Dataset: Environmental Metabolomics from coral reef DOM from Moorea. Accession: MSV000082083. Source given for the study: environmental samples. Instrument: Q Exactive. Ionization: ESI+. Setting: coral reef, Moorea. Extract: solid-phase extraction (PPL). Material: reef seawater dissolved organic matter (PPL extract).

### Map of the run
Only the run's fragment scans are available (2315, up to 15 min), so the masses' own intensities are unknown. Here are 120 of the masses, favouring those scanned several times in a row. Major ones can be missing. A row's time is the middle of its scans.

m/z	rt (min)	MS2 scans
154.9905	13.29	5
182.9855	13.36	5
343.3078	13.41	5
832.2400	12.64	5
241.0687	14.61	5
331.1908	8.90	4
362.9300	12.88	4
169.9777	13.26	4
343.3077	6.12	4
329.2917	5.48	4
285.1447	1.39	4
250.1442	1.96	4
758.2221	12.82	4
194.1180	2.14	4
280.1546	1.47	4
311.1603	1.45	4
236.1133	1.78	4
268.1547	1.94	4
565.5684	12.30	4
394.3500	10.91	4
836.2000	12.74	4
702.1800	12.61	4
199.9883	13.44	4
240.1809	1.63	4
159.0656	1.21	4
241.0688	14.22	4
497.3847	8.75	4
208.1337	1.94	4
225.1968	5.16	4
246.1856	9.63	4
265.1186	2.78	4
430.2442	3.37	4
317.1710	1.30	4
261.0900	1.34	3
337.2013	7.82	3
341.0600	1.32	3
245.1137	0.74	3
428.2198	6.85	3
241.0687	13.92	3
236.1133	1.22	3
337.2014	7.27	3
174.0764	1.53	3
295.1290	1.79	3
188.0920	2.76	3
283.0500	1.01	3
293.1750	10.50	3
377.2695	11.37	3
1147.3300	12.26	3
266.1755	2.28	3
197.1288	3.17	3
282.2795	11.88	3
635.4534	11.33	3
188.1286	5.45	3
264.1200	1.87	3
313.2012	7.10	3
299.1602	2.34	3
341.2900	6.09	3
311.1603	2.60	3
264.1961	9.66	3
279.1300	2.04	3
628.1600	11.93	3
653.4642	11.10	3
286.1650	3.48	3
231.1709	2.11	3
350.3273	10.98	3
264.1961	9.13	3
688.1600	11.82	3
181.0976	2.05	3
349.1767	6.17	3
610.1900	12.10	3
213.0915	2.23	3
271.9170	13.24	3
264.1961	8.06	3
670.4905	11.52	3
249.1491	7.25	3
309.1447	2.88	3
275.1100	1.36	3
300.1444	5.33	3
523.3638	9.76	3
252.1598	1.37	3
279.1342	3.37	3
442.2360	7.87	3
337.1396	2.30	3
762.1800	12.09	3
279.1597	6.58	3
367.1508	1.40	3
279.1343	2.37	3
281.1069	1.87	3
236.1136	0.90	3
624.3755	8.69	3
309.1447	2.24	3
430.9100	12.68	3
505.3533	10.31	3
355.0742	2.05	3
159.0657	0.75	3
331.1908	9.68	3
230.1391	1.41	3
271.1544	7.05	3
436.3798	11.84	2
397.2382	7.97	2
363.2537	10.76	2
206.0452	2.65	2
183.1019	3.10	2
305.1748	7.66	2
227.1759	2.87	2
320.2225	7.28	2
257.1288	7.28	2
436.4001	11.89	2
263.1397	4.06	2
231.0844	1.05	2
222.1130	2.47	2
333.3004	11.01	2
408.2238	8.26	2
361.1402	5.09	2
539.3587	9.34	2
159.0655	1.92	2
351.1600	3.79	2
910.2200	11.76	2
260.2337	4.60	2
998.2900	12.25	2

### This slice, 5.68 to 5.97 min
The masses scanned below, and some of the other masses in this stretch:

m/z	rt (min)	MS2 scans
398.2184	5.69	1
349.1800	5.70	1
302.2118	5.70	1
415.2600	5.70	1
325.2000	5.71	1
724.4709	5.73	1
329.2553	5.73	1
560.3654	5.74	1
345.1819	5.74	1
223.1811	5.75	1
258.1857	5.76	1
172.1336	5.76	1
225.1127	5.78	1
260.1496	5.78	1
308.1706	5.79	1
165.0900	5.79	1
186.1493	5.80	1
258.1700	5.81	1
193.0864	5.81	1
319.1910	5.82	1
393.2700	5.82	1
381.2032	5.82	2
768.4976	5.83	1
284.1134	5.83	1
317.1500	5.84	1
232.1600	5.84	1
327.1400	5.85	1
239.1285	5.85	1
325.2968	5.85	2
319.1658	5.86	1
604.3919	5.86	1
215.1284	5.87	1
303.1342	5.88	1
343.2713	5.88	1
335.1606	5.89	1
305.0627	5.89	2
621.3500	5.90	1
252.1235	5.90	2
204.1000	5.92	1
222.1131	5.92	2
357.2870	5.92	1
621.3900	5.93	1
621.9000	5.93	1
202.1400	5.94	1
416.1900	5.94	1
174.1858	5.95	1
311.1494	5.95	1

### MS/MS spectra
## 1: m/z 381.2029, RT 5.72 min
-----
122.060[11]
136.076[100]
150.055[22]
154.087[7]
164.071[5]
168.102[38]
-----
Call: Candidate ion formulas, none certain: C19H29N2O6+, score 0.86. If right, neutral C19H28N2O6, [M+H]+. Under C19H29N2O6+: fragments: 168.102 C9H14NO2+, 164.071 C9H10NO2+, 154.087 C8H12NO2+, 150.055 C8H8NO2+, 136.076 C8H10NO+, 122.060 C7H8NO+. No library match.

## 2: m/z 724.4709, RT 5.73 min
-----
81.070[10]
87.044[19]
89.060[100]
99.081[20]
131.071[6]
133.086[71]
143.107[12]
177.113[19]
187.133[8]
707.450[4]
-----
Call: Ion formula probably C32H70NO16+. (p = 0.59).
Annotated peaks: 187.133 C10H19O3+ | 177.113 C8H17O4+ | 143.107 C8H15O2+ | 133.086 C6H13O3+ | 131.071 C6H11O3+ | 99.081 C6H11O+ | 89.060 C4H9O2+ | 87.044 C4H7O2+ | 81.070 C6H9+
Chance of each structure for C32H66O16 [M+NH4]+: OCCOCCOCCOCCOCCOCCOCCOCCCCOCCOCCOCCOCCOCCOCCOCCO (in silico), p=0.11 | CCOCCOCCOCCOCCOCCOCCOCCOCCOCCOCCOCCOCCOCCOCCOCCO, p=0.04 | something else, p=0.85

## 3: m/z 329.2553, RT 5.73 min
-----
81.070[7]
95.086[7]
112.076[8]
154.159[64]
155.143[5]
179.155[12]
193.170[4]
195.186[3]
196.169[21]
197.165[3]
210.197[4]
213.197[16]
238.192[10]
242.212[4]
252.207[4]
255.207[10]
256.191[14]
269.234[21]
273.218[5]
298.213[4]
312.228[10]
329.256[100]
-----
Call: Likely formula C16H32N4O3 ([M+H]+, ion C16H33N4O3+). (p = 0.87).
Annotated peaks: 329.256 precursor | 312.228 C16H30N3O3+ loss of NH3 | 298.213 C15H28N3O3+ loss of CH5N | 273.218 C14H29N2O3+ loss of C2H4N2 | 269.234 C14H29N4O+ loss of C2H4O2 | 256.191 C14H26NO3+ loss of C2H7N3 | 255.207 C14H27N2O2+ loss of C2H6N2O | 252.207 C14H26N3O+ loss of C2H7NO2 | 242.212 C14H28NO2+ loss of C2H5N3O | 238.192 C13H24N3O+ loss of C3H9NO2 | 213.197 C12H25N2O+ | 210.197 C12H24N3+ | 197.165 C11H21N2O+ | 195.186 C12H23N2+ | 193.170 C12H21N2+ | 179.155 C11H19N2+ | 155.143 C10H19O+ | 154.159 C10H20N+ | 112.076 C6H10NO+ | 95.086 C7H11+ | 81.070 C6H9+

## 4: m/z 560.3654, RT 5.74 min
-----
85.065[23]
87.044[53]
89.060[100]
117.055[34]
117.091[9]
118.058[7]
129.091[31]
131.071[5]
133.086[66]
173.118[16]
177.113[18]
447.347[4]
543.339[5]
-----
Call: Tentatively C=CCOCCOCCOCCOCCOCCOCCOCCOCCOCCOCCOCCO (C25H50O12, [M+NH4]+). (p = 0.62). Class: Organooxygen compounds.
Annotated peaks: 543.339 C25H51O12+ loss of NH3 | 177.113 C8H17O4+ | 173.118 C9H17O3+ | 133.086 C6H13O3+ | 131.071 C6H11O3+ | 129.091 C7H13O2+ | 117.091 C6H13O2+ | 117.055 C5H9O3+ | 89.060 C4H9O2+ | 87.044 C4H7O2+ | 85.065 C5H9O+
Chance of each structure for C25H50O12 [M+NH4]+: C=CCOCCOCCOCCOCCOCCOCCOCCOCCOCCOCCOCCO, p=0.62 | something else, p=0.38

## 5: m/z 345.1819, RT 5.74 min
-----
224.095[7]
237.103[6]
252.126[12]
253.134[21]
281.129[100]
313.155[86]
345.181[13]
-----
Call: Likely formula C19H24N2O4 ([M+H]+, ion C19H25N2O4+). (p = 0.85).
Annotated peaks: 345.181 precursor | 313.155 C18H21N2O3+ loss of CH4O | 281.129 C17H17N2O2+ | 253.134 C16H17N2O+ loss of C3H8O3 | 252.126 C16H16N2O+•

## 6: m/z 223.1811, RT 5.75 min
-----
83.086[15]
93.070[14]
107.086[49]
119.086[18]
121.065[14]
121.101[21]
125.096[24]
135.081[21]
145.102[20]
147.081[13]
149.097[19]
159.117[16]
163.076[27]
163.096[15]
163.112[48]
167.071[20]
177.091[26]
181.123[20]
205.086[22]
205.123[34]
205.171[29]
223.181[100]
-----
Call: Ion formula probably C13H23N2O+. Another ion of the same compound would help confirm this. (p = 0.85).
Annotated peaks: 223.181 precursor | 205.171 C13H21N2+ loss of H2O | 163.112 C11H15O+ loss of C2H8N2 | 159.117 C12H15+ | 149.097 C10H13O+ loss of C3H10N2 | 145.102 C11H13+ | 135.081 C9H11O+ loss of C4H12N2 | 125.096 C8H13O+ loss of C5H10N2 | 121.101 C9H13+ | 121.065 C8H9O+ | 119.086 C9H11+ | 107.086 C8H11+ | 93.070 C7H9+ | 83.086 C6H11+

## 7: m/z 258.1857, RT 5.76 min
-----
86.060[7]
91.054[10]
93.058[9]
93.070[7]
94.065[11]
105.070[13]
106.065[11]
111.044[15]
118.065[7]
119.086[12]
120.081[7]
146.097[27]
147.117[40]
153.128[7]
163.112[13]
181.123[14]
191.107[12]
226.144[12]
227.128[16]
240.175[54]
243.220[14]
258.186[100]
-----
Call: Composition C17H24NO+; not identified further. (p = 0.99). Class: Pyridines and derivatives.
Annotated peaks: 258.186 precursor | 240.175 C17H22N+ loss of H2O | 163.112 C11H15O+ loss of C6H9N | 153.128 C10H17O+ | 147.117 C11H15+ | 146.097 C10H12N+ | 120.081 C8H10N+ | 119.086 C9H11+ | 118.065 C8H8N+ | 106.065 C7H8N+ | 105.070 C8H9+ | 94.065 C6H8N+ | 93.070 C7H9+ | 93.058 C6H7N+• | 91.054 C7H7+ | 86.060 C4H8NO+

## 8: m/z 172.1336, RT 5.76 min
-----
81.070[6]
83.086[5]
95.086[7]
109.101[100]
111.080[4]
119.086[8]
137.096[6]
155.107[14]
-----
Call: Composition C9H18NO2+; not identified further. (p = 1.00).
Annotated peaks: 155.107 C9H15O2+ loss of NH3 | 137.096 C9H13O+ loss of H2O + NH3 | 119.086 C9H11+ loss of 2 H2O + NH3 | 111.080 C7H11O+ loss of C2H7NO | 109.101 C8H13+ loss of CH5NO2 | 95.086 C7H11+ loss of C2H7NO2 | 83.086 C6H11+ loss of C3H7NO2 | 81.070 C6H9+ loss of C3H9NO2

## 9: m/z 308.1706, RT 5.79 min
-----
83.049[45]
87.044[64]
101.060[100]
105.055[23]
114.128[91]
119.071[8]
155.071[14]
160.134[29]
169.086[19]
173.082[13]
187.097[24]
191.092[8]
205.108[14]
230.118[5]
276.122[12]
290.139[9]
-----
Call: Composition C13H26NO7+; not identified further. (p = 1.00).
Annotated peaks: 205.108 C9H17O5+ | 191.092 C8H15O5+ | 187.097 C9H15O4+ | 173.082 C8H13O4+ | 169.086 C9H13O3+ | 160.134 C8H18NO2+ | 155.071 C8H11O3+ | 119.071 C5H11O3+ | 105.055 C4H9O3+ | 101.060 C5H9O2+ | 87.044 C4H7O2+ | 83.049 C5H7O+

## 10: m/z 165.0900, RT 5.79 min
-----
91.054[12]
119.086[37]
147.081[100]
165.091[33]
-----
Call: Small ions: 119.086 C9H11+, 91.054 C7H7+. Formula: undetermined. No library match.

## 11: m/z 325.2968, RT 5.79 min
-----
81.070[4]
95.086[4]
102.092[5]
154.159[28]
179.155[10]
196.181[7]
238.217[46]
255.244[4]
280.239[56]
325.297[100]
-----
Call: Likely formula C18H36N4O ([M+H]+, ion C18H37N4O+). (p = 0.83).
Annotated peaks: 325.297 precursor | 280.239 C16H30N3O+ loss of C2H7N | 255.244 C15H31N2O+ loss of C3H6N2 | 238.217 C15H28NO+ loss of C3H9N3 | 196.181 C11H22N3+ | 179.155 C11H19N2+ | 154.159 C10H20N+ | 102.092 C5H12NO+ | 95.086 C7H11+ | 81.070 C6H9+

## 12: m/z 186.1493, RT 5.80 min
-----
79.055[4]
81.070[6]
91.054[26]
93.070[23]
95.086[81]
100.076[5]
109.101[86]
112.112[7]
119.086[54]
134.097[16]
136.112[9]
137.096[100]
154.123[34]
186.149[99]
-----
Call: Composition C10H20NO2+; not identified further. (p = 1.00).
Annotated peaks: 186.149 precursor | 154.123 C9H16NO+ loss of CH4O | 137.096 C9H13O+ | 136.112 C9H14N+ | 134.097 C9H12N+ | 119.086 C9H11+ | 112.112 C7H14N+ loss of C3H6O2 | 109.101 C8H13+ loss of C2H7NO2 | 100.076 C5H10NO+ loss of C5H10O | 95.086 C7H11+ loss of C3H9NO2 | 93.070 C7H9+ | 91.054 C7H7+ | 81.070 C6H9+ | 79.055 C6H7+

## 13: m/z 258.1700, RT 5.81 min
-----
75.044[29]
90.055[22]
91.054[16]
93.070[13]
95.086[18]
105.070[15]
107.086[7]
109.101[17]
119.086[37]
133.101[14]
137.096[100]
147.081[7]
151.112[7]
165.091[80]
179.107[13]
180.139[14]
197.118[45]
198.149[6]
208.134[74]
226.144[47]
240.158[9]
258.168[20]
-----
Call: Composition C13H24NO4+; not identified further. (p = 1.00).
Annotated peaks: 258.168 precursor | 226.144 C12H20NO3+ loss of CH4O | 208.134 C12H18NO2+ | 198.149 C11H20NO2+ loss of C2H4O2 | 197.118 C11H17O3+ loss of C2H7NO | 180.139 C11H18NO+ loss of C2H6O3 | 179.107 C11H15O2+ | 165.091 C10H13O2+ | 151.112 C10H15O+ | 147.081 C10H11O+ | 137.096 C9H13O+ | 133.101 C10H13+ | 119.086 C9H11+ | 109.101 C8H13+ | 107.086 C8H11+ | 105.070 C8H9+ | 95.086 C7H11+ | 93.070 C7H9+ | 91.054 C7H7+ | 90.055 C3H8NO2+ | 75.044 C3H7O2+

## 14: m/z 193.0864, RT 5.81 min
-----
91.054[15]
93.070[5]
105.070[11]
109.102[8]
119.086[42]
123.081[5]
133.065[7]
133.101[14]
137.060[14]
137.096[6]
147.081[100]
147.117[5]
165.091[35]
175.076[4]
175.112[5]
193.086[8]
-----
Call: Composition C11H13O3+; not identified further. (p = 1.00).
Annotated peaks: 193.086 precursor | 175.076 C11H11O2+ loss of H2O | 165.091 C10H13O2+ loss of CO | 147.081 C10H11O+ loss of CH2O2 | 137.096 C9H13O+ loss of C2O2 | 137.060 C8H9O2+ loss of C3H4O | 133.065 C9H9O+ loss of C2H4O2 | 123.081 C8H11O+ loss of C3H2O2 | 119.086 C9H11+ loss of C2H2O3 | 109.102 C8H13+ loss of C3O3 | 105.070 C8H9+ loss of C3H4O3 | 93.070 C7H9+ | 91.054 C7H7+

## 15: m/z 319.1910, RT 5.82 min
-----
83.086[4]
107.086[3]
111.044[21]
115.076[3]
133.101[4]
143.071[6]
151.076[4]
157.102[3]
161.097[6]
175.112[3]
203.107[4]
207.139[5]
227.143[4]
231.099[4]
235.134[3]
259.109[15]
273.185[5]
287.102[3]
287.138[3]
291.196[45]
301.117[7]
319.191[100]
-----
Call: Composition C19H27O4+; not identified further. (p = 0.99).
Annotated peaks: 319.191 precursor | 291.196 C18H27O3+ loss of CO | 273.185 C18H25O2+ loss of CH2O2 | 235.134 C14H19O3+ loss of C5H8O | 227.143 C16H19O+ loss of C3H8O3 | 207.139 C13H19O2+ | 203.107 C13H15O2+ | 175.112 C12H15O+ | 161.097 C11H13O+ | 157.102 C12H13+ | 151.076 C9H11O2+ | 143.071 C7H11O3+ | 133.101 C10H13+ | 115.076 C6H11O2+ | 111.044 C6H7O2+ | 107.086 C8H11+ | 83.086 C6H11+

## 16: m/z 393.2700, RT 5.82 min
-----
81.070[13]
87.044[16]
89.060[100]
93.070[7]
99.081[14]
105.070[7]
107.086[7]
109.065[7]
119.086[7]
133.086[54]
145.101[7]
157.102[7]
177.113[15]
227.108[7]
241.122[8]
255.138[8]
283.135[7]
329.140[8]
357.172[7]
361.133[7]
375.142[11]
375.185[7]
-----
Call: Small ions: 157.102 C12H13+, 145.101 C11H13+, 133.086 C6H13O3+, 119.086 C9H11+, 109.065 C7H9O+, 107.086 C8H11+, 105.070 C8H9+, 99.081 C6H11O+, 93.070 C7H9+, 89.060 C4H9O2+, 87.044 C4H7O2+, 81.070 C6H9+. Formula: undetermined. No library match.

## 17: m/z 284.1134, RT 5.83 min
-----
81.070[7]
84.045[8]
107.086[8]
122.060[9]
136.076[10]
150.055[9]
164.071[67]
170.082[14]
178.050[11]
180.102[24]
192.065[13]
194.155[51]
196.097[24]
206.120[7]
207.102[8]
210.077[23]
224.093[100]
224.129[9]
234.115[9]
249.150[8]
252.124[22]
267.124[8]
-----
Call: Composition C13H18NO6+; not identified further. (p = 0.96).
Annotated peaks: 224.093 C11H14NO4+ loss of C2H4O2 | 210.077 C10H12NO4+ loss of C3H6O2 | 207.102 C12H15O3+ loss of CH3NO3 | 196.097 C10H14NO3+ loss of C3H4O3 | 192.065 C10H10NO3+ loss of C3H8O3 | 180.102 C10H14NO2+ | 178.050 C9H8NO3+ | 170.082 C8H12NO3+ | 164.071 C9H10NO2+ | 150.055 C8H8NO2+ | 136.076 C8H10NO+ | 122.060 C7H8NO+ | 107.086 C8H11+ | 84.045 C4H6NO+ | 81.070 C6H9+

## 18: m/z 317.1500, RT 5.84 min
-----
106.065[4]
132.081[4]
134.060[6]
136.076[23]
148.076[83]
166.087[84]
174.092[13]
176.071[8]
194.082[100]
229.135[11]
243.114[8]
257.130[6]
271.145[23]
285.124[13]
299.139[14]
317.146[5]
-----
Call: Likely formula C17H20N2O4 ([M+H]+, ion C17H21N2O4+). (p = 0.84).
Annotated peaks: 299.139 C17H19N2O3+ loss of H2O | 285.124 C16H17N2O3+ loss of CH4O | 271.145 C16H19N2O2+ loss of CH2O2 | 257.130 C15H17N2O2+ loss of C2H4O2 | 243.114 C14H15N2O2+ loss of C3H6O2 | 229.135 C14H17N2O+ loss of C3H4O3 | 194.082 C10H12NO3+ | 176.071 C10H10NO2+ | 174.092 C11H12NO+ | 166.087 C9H12NO2+ | 148.076 C9H10NO+ | 136.076 C8H10NO+ | 134.060 C8H8NO+ | 132.081 C9H10N+ | 106.065 C7H8N+
Chance of each structure for C17H20N2O4 [M+H]+: Cc1c(C=O)[nH]c(Cc2[nH]c(C=O)c(C)c2CCC(=O)O)c1C (in silico), p=0.13 | Cc1c(C=O)[nH]c(Cc2[nH]c(C=O)c(CCC(=O)O)c2C)c1C (in silico), p=0.03 | something else, p=0.84

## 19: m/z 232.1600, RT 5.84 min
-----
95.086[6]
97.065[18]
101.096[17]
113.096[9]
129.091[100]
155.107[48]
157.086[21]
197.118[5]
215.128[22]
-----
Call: Formula: undetermined. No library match.

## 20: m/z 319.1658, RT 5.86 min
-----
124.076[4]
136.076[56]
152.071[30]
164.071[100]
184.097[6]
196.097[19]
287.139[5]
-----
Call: Likely formula C17H22N2O4 ([M+H]+, ion C17H23N2O4+). (p = 0.92).
Annotated peaks: 287.139 C16H19N2O3+ loss of CH4O | 196.097 C10H14NO3+ | 184.097 C9H14NO3+ | 164.071 C9H10NO2+ | 152.071 C8H10NO2+ | 136.076 C8H10NO+ | 124.076 C7H10NO+

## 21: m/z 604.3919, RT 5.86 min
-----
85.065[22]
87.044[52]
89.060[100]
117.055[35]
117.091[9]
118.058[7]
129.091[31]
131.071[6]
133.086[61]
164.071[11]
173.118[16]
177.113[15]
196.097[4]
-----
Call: Tentatively C=CCOCCOCCOCCOCCOCCOCCOCCOCCOCCOCCOCCOCCO (C27H54O13, [M+NH4]+). (p = 0.55). Class: Organooxygen compounds.
Annotated peaks: 196.097 C10H14NO3+ | 177.113 C8H17O4+ | 173.118 C9H17O3+ | 164.071 C9H10NO2+ | 133.086 C6H13O3+ | 131.071 C6H11O3+ | 129.091 C7H13O2+ | 117.091 C6H13O2+ | 117.055 C5H9O3+ | 89.060 C4H9O2+ | 87.044 C4H7O2+ | 85.065 C5H9O+
Chance of each structure for C27H54O13 [M+NH4]+: C=CCOCCOCCOCCOCCOCCOCCOCCOCCOCCOCCOCCOCCO, p=0.55 | something else, p=0.45

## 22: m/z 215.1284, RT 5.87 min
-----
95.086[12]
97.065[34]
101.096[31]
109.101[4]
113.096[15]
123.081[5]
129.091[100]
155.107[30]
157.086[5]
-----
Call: Composition C11H19O4+; not identified further. May be an in-source fragment. (p = 0.99).
Annotated peaks: 157.086 C8H13O3+ loss of C3H6O | 155.107 C9H15O2+ loss of C2H4O2 | 129.091 C7H13O2+ loss of C4H6O2 | 123.081 C8H11O+ loss of C3H8O3 | 113.096 C7H13O+ | 109.101 C8H13+ | 101.096 C6H13O+ | 97.065 C6H9O+ | 95.086 C7H11+

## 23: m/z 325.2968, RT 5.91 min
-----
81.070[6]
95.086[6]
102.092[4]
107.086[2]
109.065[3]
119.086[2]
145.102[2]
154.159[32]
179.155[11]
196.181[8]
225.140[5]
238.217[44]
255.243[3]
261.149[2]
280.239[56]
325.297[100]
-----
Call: Likely formula C18H36N4O ([M+H]+, ion C18H37N4O+). (p = 0.83).
Annotated peaks: 325.297 precursor | 280.239 C16H30N3O+ loss of C2H7N | 255.243 C15H31N2O+ loss of C3H6N2 | 238.217 C15H28NO+ loss of C3H9N3 | 196.181 C11H22N3+ | 179.155 C11H19N2+ | 154.159 C10H20N+ | 145.102 C11H13+ | 119.086 C9H11+ | 109.065 C7H9O+ | 107.086 C8H11+ | 102.092 C5H12NO+ | 95.086 C7H11+ | 81.070 C6H9+

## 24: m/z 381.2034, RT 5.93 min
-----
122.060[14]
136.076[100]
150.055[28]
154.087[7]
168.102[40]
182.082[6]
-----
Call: Small ions: 168.102 C9H14NO2+, 154.087 C8H12NO2+, 136.076 C8H10NO+, 122.060 C7H8NO+. Candidate ion formulas, none certain: C19H29N2O6+, score 0.12. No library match.

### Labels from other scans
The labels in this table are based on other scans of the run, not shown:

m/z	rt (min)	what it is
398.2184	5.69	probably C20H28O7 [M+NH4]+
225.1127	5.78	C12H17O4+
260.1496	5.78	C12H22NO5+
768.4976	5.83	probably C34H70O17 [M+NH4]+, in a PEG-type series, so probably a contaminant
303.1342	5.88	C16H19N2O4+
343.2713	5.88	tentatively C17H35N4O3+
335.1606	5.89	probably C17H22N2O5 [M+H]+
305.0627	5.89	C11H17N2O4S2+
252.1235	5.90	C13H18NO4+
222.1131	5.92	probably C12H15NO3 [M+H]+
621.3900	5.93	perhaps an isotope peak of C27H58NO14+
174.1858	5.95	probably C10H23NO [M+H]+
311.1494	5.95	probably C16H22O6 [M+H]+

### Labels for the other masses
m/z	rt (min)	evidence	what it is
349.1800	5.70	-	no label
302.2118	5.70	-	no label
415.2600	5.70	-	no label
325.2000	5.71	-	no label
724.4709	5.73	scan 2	tentatively C32H70NO16+, in a PEG-type series, so probably a contaminant
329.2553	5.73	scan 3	probably C16H32N4O3 [M+H]+
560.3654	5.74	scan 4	tentatively C=CCOCCOCCOCCOCCOCCOCCOCCOCCOCCOCCOCCO, C25H50O12 [M+NH4]+, usually a lab contaminant
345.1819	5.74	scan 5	probably C19H24N2O4 [M+H]+
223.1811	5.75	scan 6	tentatively C13H23N2O+
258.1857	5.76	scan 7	C17H24NO+
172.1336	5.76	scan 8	C9H18NO2+
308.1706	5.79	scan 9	C13H26NO7+
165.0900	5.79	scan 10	no label
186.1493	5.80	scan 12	C10H20NO2+
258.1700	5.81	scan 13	C13H24NO4+
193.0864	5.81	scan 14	C11H13O3+
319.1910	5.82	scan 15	C19H27O4+
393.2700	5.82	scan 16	no label
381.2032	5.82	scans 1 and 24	no label
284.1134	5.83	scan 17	C13H18NO6+
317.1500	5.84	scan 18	probably C17H20N2O4 [M+H]+
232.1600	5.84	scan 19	no label
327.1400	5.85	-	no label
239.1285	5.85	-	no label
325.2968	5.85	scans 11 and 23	probably C18H36N4O [M+H]+
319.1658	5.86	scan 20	probably C17H22N2O4 [M+H]+
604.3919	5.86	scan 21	tentatively C=CCOCCOCCOCCOCCOCCOCCOCCOCCOCCOCCOCCOCCO, C27H54O13 [M+NH4]+, usually a lab contaminant
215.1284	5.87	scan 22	C11H19O4+
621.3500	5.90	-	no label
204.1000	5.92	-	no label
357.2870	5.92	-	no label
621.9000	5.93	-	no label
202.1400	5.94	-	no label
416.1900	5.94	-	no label